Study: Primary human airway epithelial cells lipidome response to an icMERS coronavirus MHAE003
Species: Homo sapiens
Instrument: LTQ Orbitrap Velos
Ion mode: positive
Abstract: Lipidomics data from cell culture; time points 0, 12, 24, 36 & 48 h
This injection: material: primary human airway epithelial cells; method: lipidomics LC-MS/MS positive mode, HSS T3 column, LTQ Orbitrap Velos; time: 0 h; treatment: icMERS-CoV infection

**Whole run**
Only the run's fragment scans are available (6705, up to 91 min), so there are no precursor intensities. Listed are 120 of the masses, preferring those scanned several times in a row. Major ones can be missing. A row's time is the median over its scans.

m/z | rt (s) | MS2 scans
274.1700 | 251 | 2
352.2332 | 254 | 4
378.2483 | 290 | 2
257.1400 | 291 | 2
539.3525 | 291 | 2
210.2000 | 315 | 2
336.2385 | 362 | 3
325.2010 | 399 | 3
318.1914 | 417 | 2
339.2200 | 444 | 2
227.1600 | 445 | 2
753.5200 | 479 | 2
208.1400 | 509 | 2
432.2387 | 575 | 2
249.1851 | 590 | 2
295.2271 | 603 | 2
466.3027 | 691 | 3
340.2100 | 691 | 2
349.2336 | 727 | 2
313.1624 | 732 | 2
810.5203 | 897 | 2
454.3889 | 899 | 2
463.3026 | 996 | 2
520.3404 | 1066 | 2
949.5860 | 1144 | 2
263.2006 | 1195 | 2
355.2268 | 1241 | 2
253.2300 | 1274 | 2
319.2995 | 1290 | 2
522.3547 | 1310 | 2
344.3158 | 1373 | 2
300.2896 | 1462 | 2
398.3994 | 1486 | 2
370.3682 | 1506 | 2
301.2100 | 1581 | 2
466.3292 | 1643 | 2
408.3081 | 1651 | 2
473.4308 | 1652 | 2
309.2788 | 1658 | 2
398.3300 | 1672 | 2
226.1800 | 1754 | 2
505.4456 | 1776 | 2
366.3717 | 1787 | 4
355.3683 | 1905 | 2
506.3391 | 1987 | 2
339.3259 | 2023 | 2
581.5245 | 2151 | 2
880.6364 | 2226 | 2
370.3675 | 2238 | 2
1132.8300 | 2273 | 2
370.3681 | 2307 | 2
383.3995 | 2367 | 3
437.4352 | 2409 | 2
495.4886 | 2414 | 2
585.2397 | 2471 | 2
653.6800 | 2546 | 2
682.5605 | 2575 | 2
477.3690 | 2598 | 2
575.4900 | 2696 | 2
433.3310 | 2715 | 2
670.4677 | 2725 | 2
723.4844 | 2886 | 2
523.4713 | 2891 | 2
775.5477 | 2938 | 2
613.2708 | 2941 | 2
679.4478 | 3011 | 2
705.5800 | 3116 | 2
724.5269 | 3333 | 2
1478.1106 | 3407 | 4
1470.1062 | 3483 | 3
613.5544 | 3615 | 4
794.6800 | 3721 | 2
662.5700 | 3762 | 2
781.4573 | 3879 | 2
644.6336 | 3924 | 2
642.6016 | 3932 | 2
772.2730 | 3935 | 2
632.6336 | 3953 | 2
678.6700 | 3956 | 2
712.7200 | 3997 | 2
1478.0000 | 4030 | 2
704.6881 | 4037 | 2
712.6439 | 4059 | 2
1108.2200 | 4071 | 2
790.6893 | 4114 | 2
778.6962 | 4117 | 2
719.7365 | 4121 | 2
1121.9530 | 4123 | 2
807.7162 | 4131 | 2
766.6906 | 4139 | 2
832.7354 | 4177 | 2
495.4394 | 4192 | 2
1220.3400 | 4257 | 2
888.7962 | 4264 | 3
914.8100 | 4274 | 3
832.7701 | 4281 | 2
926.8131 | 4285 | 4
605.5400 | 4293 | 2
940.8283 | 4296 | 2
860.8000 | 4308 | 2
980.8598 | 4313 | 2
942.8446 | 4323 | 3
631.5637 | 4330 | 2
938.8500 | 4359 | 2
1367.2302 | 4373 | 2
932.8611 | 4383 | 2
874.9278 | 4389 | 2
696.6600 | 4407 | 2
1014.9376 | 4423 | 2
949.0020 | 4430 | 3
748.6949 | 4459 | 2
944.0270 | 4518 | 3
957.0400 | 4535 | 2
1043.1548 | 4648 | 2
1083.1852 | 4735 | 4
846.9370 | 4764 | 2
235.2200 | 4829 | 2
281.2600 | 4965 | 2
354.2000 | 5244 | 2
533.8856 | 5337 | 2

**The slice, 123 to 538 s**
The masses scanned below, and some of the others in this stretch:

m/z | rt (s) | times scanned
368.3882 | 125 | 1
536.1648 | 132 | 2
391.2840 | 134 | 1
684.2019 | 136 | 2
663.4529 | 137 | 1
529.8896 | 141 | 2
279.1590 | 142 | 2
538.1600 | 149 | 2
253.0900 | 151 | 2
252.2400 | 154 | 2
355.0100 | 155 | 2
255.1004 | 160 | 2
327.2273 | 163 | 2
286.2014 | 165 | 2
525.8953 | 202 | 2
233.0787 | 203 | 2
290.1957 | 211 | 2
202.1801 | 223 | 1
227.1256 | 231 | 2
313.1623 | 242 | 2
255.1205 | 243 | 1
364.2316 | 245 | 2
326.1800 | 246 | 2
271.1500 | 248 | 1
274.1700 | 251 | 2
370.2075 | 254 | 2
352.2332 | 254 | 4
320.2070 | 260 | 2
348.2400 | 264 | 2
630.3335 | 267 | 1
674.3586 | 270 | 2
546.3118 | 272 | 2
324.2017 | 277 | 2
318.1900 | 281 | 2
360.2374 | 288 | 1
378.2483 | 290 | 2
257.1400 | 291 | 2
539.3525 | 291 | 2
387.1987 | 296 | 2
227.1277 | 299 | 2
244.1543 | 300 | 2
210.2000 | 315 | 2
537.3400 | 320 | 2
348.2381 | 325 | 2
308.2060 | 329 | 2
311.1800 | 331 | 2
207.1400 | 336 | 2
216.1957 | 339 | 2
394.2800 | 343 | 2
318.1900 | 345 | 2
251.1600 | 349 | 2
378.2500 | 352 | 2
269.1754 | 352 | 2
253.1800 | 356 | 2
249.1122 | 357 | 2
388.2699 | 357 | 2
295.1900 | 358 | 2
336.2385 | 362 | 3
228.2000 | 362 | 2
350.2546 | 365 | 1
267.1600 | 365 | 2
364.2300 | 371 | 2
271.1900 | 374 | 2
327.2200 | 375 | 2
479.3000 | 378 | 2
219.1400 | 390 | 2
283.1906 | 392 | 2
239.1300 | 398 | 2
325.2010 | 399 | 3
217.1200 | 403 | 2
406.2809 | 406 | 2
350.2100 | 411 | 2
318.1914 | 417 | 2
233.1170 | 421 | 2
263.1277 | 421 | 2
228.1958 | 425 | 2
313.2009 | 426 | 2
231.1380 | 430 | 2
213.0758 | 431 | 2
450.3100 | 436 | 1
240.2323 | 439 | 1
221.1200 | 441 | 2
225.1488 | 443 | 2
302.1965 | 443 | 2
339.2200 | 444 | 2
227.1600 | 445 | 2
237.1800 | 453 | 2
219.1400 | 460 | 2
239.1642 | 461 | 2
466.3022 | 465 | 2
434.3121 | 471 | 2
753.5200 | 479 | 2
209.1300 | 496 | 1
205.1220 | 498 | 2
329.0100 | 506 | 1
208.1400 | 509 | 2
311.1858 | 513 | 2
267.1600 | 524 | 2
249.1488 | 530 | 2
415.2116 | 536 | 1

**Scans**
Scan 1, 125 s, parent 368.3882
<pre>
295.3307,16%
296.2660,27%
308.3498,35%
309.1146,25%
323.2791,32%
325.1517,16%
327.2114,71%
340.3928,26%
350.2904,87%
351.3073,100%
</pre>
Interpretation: Best ion formula, uncertain: C24H50NO+. Much of the strong signal is not assigned to this ion.

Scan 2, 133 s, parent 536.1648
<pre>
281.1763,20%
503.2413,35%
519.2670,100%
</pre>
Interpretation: Likely siloxane background ion. A better scan would help confirm this. Confidence 0.93.

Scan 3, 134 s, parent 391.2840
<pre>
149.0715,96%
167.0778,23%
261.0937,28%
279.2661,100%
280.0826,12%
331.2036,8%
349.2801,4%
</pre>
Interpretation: Best ion formula, uncertain: C24H39O4+. A better scan would help confirm this. Much of the strong signal is not assigned to this ion.

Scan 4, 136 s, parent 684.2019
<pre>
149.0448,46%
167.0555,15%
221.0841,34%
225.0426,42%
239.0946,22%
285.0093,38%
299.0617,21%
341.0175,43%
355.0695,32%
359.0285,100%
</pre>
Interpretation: Likely siloxane background ion. Confidence 0.95.

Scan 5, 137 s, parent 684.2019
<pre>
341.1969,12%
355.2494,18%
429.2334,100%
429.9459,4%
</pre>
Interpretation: Likely siloxane background ion. A better scan would help confirm this. Confidence 0.93.

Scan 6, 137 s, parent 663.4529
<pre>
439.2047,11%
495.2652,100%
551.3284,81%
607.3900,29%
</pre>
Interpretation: [M+H]+ of C42H63O4P, probably Tris(2,4-di-tert-butylphenyl)phosphate, CC(C)(C)c1ccc(OP(=O)(Oc2ccc(C(C)(C)C)cc2C(C)(C)C)Oc2ccc(C(C)(C)C)cc2C(C)(C)C)c(C(C)(C)C)c1. Confidence 0.80. Class: Organic phosphoric acids and derivatives.
Assigned peaks: 439.2047 C26H32O4P+ | 495.2652 C30H40O4P+ | 551.3284 C34H48O4P+ | 607.3900 C38H56O4P+ (loss of C4H8)
Structure candidates for C42H63O4P [M+H]+, most likely first: Tris(2,4-di-tert-butylphenyl)phosphate, CC(C)(C)c1ccc(OP(=O)(Oc2ccc(C(C)(C)C)cc2C(C)(C)C)Oc2ccc(C(C)(C)C)cc2C(C)(C)C)c(C(C)(C)C)c1 80% | tris(3,5-ditert-butylphenyl) phosphate, CC(C)(C)c1cc(OP(=O)(Oc2cc(C(C)(C)C)cc(C(C)(C)C)c2)Oc2cc(C(C)(C)C)cc(C(C)(C)C)c2)cc(C(C)(C)C)c1 4% | something else 16%

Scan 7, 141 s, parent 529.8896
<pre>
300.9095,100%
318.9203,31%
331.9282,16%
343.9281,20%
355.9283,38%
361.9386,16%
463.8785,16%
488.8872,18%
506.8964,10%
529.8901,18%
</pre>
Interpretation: Likely inorganic or metal-containing ion. Confidence 0.80.

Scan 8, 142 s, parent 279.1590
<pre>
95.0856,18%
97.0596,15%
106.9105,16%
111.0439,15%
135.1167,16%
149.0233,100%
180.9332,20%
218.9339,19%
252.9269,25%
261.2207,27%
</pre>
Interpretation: Likely formula C16H22O4 ([M+H]+, ion C16H23O4+).

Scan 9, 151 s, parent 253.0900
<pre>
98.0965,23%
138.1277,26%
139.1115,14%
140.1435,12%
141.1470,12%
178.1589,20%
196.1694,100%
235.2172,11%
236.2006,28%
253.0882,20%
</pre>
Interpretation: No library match. No confident formula.

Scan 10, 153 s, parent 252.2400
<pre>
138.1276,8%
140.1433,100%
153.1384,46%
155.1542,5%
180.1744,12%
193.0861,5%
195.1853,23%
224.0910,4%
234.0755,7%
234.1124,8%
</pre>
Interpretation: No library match. No confident formula.

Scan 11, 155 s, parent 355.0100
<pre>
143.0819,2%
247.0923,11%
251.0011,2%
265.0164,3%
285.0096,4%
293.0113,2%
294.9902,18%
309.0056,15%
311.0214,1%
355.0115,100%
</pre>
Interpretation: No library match. No confident formula. Losses from the precursor: CH2O2 to 309.0056, C2H4O2 to 294.9902.

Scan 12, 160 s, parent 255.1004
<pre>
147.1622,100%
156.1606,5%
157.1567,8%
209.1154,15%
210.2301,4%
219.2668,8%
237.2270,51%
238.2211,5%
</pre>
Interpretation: Best ion formula, uncertain: C8H19N2O5S+. A better scan would help confirm this. Much of the strong signal is not assigned to this ion.

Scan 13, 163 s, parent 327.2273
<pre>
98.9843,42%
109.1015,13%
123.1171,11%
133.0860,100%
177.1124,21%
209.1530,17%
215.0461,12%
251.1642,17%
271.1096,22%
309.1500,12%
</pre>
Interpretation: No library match. No confident formula. Low-mass fragments fit 123.1171 C9H15+, 109.1015 C8H13+.

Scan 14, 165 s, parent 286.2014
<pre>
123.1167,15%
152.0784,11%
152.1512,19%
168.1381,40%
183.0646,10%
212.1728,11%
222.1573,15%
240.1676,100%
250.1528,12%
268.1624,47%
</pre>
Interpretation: Composition C15H28NO4+; not identified further. A better scan would help confirm this. Much of the strong signal is not assigned to this ion.

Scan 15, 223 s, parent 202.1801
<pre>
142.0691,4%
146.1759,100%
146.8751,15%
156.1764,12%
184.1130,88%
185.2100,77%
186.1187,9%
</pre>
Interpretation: Best ion formula, uncertain: C11H24NO2+. Much of the strong signal is not assigned to this ion.

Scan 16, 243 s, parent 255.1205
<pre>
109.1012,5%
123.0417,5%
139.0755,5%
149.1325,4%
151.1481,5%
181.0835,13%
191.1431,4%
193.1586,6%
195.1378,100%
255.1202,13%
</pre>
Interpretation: Best ion formula, uncertain: C13H19O5+. This spectrum alone may not be enough to confirm it. Confidence 0.67.
Assigned peaks: 109.1012 C8H13+ | 139.0755 C8H11O2+ | 149.1325 C11H17+ | 255.1202 precursor

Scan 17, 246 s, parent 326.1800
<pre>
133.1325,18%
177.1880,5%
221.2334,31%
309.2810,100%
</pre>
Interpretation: Composition C13H28NO8+; not identified further. A better scan would help confirm this. Much of the strong signal is not assigned to this ion.

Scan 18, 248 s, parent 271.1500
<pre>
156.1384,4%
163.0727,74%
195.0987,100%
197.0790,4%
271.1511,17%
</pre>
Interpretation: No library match. No confident formula.

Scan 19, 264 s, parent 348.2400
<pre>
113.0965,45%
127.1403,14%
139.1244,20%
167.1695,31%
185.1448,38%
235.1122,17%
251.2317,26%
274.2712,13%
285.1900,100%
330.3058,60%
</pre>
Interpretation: Best ion formula, uncertain: C17H34NO6+. A better scan would help confirm this. Much of the strong signal is not assigned to this ion.

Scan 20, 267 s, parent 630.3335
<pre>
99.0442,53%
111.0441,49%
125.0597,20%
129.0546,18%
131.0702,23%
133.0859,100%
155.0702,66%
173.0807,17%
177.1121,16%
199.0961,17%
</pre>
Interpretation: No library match. Formula candidates: C27H52NO15+ 0.43.

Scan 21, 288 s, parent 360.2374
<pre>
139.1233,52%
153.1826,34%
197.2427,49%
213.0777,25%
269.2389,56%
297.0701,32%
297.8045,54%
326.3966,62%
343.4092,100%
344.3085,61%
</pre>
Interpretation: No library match. No confident formula. Low-mass fragments fit 139.1233 C8H15N2+.

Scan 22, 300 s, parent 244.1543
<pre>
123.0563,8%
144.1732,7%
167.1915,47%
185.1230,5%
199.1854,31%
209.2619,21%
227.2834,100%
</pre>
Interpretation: Composition C12H22NO4+; not identified further. A better scan would help confirm this. Much of the strong signal is not assigned to this ion.

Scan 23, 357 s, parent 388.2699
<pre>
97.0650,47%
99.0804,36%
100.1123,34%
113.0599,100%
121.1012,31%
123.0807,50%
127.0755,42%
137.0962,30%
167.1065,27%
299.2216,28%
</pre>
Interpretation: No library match. Formula candidates: C20H38NO6+ 0.62. If C20H38NO6+: assigned product ions: 299.2216 C17H31O4+, 167.1065 C10H15O2+, 137.0962 C9H13O+, 127.0755 C7H11O2+, 123.0807 C8H11O+, 121.1012 C9H13+, 113.0599 C6H9O2+, 99.0804 C6H11O+, 97.0650 C6H9O+.

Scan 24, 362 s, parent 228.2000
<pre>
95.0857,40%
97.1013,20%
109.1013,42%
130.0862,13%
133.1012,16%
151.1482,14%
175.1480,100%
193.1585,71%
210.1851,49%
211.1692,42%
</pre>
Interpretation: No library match. No confident formula.

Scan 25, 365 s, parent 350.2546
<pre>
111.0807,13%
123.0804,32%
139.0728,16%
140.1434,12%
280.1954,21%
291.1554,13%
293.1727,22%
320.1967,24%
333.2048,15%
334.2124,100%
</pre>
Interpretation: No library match. No confident formula. Low-mass fragments fit 140.1434 C9H18N+.

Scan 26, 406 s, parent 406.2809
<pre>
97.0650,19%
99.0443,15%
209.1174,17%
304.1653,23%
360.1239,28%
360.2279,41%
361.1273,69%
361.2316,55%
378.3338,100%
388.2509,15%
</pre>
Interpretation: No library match. No confident formula.

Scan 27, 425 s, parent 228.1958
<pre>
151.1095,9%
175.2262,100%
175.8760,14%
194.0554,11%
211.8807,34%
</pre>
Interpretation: Composition C13H26NO2+; not identified further. Much of the strong signal is not assigned to this ion.

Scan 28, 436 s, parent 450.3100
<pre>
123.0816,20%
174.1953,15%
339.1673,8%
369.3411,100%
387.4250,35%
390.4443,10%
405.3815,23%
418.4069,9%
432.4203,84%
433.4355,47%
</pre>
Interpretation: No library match. No confident formula. Low-mass fragments fit 174.1953 C9H24N3+, 123.0816 C8H11O+.

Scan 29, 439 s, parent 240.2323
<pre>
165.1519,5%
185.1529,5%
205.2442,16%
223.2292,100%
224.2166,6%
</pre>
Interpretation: Best ion formula, uncertain: C15H30NO+. Confidence 0.79.

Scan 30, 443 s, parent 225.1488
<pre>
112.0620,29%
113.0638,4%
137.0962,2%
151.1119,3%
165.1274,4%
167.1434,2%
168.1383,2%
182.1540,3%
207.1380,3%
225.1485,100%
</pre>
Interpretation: Best ion formula, uncertain: C13H21O3+.

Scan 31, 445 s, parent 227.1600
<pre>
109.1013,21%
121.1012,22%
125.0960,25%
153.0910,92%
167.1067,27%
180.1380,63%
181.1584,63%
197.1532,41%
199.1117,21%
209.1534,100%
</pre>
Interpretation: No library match. No confident formula.

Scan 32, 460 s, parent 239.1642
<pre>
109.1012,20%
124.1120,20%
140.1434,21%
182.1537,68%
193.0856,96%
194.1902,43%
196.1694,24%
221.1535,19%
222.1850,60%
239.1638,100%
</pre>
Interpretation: Best ion formula, uncertain: C14H23O3+.

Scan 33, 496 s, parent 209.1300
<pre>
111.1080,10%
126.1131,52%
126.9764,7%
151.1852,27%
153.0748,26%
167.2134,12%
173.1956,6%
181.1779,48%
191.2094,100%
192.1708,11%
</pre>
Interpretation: Best ion formula, uncertain: C11H17N2O2+. A better scan would help confirm this. Much of the strong signal is not assigned to this ion.

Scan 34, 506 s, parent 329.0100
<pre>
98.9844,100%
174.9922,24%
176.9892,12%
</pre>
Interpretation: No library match. Formula candidates: C11H10ClN4O4S+ 0.18.

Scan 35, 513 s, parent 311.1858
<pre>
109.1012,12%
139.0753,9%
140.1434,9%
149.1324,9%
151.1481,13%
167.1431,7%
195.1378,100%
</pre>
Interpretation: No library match. Formula candidates: C18H23N4O+ 0.43; C17H27O5+ 0.26. Low-mass fragments fit 151.1481 C11H19+, 149.1324 C11H17+, 140.1434 C9H18N+, 109.1012 C8H13+.

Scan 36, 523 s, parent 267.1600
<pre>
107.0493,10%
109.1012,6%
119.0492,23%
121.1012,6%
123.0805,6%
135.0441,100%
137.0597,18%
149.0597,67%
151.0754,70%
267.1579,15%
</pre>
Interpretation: Likely formula C15H22O4 ([M+H]+, ion C15H23O4+). Confidence 0.72.
Assigned peaks: 107.0493 C7H7O+ | 109.1012 C8H13+ | 119.0492 C8H7O+ | 121.1012 C9H13+ | 123.0805 C8H11O+ | 135.0441 C8H7O2+ | 137.0597 C8H9O2+ | 149.0597 C9H9O2+ | 151.0754 C9H11O2+ | 267.1579 precursor

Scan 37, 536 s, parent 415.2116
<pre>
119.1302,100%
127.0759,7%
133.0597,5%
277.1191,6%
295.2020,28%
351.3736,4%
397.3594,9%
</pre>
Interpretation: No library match. Formula candidates: C25H27N4O2+ 0.13. Low-mass fragments fit 119.1302 C4H15N4+.

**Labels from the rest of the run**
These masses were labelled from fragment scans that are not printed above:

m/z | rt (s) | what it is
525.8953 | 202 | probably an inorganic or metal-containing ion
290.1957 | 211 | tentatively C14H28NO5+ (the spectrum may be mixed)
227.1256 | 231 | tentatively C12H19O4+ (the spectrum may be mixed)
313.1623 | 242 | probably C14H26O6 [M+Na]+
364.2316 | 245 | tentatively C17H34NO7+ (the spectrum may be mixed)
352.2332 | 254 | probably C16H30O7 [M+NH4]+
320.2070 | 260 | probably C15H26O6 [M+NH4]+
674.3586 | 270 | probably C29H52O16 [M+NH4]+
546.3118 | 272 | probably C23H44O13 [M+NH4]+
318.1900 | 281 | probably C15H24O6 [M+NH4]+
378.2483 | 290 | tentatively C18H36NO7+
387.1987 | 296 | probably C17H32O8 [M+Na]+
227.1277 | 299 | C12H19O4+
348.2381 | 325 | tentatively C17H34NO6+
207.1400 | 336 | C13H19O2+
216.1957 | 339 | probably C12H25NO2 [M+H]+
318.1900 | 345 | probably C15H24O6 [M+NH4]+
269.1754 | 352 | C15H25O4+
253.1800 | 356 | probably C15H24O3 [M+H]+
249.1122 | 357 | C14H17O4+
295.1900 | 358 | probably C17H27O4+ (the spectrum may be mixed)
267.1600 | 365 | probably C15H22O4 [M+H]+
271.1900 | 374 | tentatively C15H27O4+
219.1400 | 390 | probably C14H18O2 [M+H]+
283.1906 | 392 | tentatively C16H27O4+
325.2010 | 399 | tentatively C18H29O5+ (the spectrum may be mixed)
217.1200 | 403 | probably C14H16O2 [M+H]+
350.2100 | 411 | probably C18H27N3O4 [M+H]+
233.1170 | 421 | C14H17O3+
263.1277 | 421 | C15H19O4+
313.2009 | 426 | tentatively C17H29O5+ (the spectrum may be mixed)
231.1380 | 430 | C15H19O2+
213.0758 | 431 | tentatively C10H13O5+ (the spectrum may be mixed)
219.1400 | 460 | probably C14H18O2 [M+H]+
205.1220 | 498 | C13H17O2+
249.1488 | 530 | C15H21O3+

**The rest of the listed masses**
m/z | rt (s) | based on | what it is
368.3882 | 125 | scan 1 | tentatively C24H50NO+ (the spectrum may be mixed)
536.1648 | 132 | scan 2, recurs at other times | probably a siloxane background ion (perhaps background, or a peak's tail)
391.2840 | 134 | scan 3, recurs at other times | tentatively C24H39O4+ (the spectrum may be mixed) (perhaps background, or a peak's tail)
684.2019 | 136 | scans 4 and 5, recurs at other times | probably a siloxane background ion (perhaps background, or a peak's tail)
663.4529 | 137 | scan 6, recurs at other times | likely Tris(2,4-di-tert-butylphenyl)phosphate, C42H63O4P [M+H]+, usually a lab contaminant (perhaps background, or a peak's tail)
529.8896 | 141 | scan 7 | probably an inorganic or metal-containing ion
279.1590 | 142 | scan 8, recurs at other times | probably C16H22O4 [M+H]+ (perhaps background, or a peak's tail)
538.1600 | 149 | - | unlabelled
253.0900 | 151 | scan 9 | unlabelled
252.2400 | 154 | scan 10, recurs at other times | unlabelled (perhaps background, or a peak's tail)
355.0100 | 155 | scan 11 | unlabelled
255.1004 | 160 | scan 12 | tentatively C8H19N2O5S+ (the spectrum may be mixed)
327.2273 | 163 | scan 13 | unlabelled
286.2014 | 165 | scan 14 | probably C15H28NO4+ (the spectrum may be mixed)
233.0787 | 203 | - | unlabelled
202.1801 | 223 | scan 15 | tentatively C11H24NO2+ (the spectrum may be mixed)
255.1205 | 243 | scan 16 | tentatively C13H19O5+
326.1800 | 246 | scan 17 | probably C13H28NO8+ (the spectrum may be mixed)
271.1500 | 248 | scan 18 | unlabelled
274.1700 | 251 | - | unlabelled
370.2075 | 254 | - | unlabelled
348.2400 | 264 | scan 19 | tentatively C17H34NO6+ (the spectrum may be mixed)
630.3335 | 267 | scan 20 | unlabelled
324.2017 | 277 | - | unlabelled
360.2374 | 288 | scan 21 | unlabelled
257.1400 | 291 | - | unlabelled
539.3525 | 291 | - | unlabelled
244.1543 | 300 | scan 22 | probably C12H22NO4+ (the spectrum may be mixed)
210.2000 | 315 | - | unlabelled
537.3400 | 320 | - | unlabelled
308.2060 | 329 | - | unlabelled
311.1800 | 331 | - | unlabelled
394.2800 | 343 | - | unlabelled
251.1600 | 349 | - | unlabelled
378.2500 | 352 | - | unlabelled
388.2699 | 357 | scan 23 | unlabelled
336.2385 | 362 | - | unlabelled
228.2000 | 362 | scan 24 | unlabelled
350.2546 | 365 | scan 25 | unlabelled
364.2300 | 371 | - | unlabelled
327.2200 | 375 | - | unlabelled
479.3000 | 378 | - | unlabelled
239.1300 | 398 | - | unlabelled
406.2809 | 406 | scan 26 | unlabelled
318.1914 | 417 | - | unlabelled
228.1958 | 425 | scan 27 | probably C13H26NO2+ (the spectrum may be mixed)
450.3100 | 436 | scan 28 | unlabelled
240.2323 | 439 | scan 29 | tentatively C15H30NO+
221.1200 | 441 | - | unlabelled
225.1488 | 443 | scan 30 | tentatively C13H21O3+
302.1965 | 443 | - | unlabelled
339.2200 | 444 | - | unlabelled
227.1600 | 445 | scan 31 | unlabelled
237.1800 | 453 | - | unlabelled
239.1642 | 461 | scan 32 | tentatively C14H23O3+
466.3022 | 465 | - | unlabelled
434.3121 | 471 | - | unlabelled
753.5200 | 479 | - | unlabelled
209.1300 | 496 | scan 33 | tentatively C11H17N2O2+ (the spectrum may be mixed)
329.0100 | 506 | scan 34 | unlabelled
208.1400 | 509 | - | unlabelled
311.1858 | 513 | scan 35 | unlabelled
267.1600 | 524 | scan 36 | probably C15H22O4 [M+H]+
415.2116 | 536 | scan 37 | unlabelled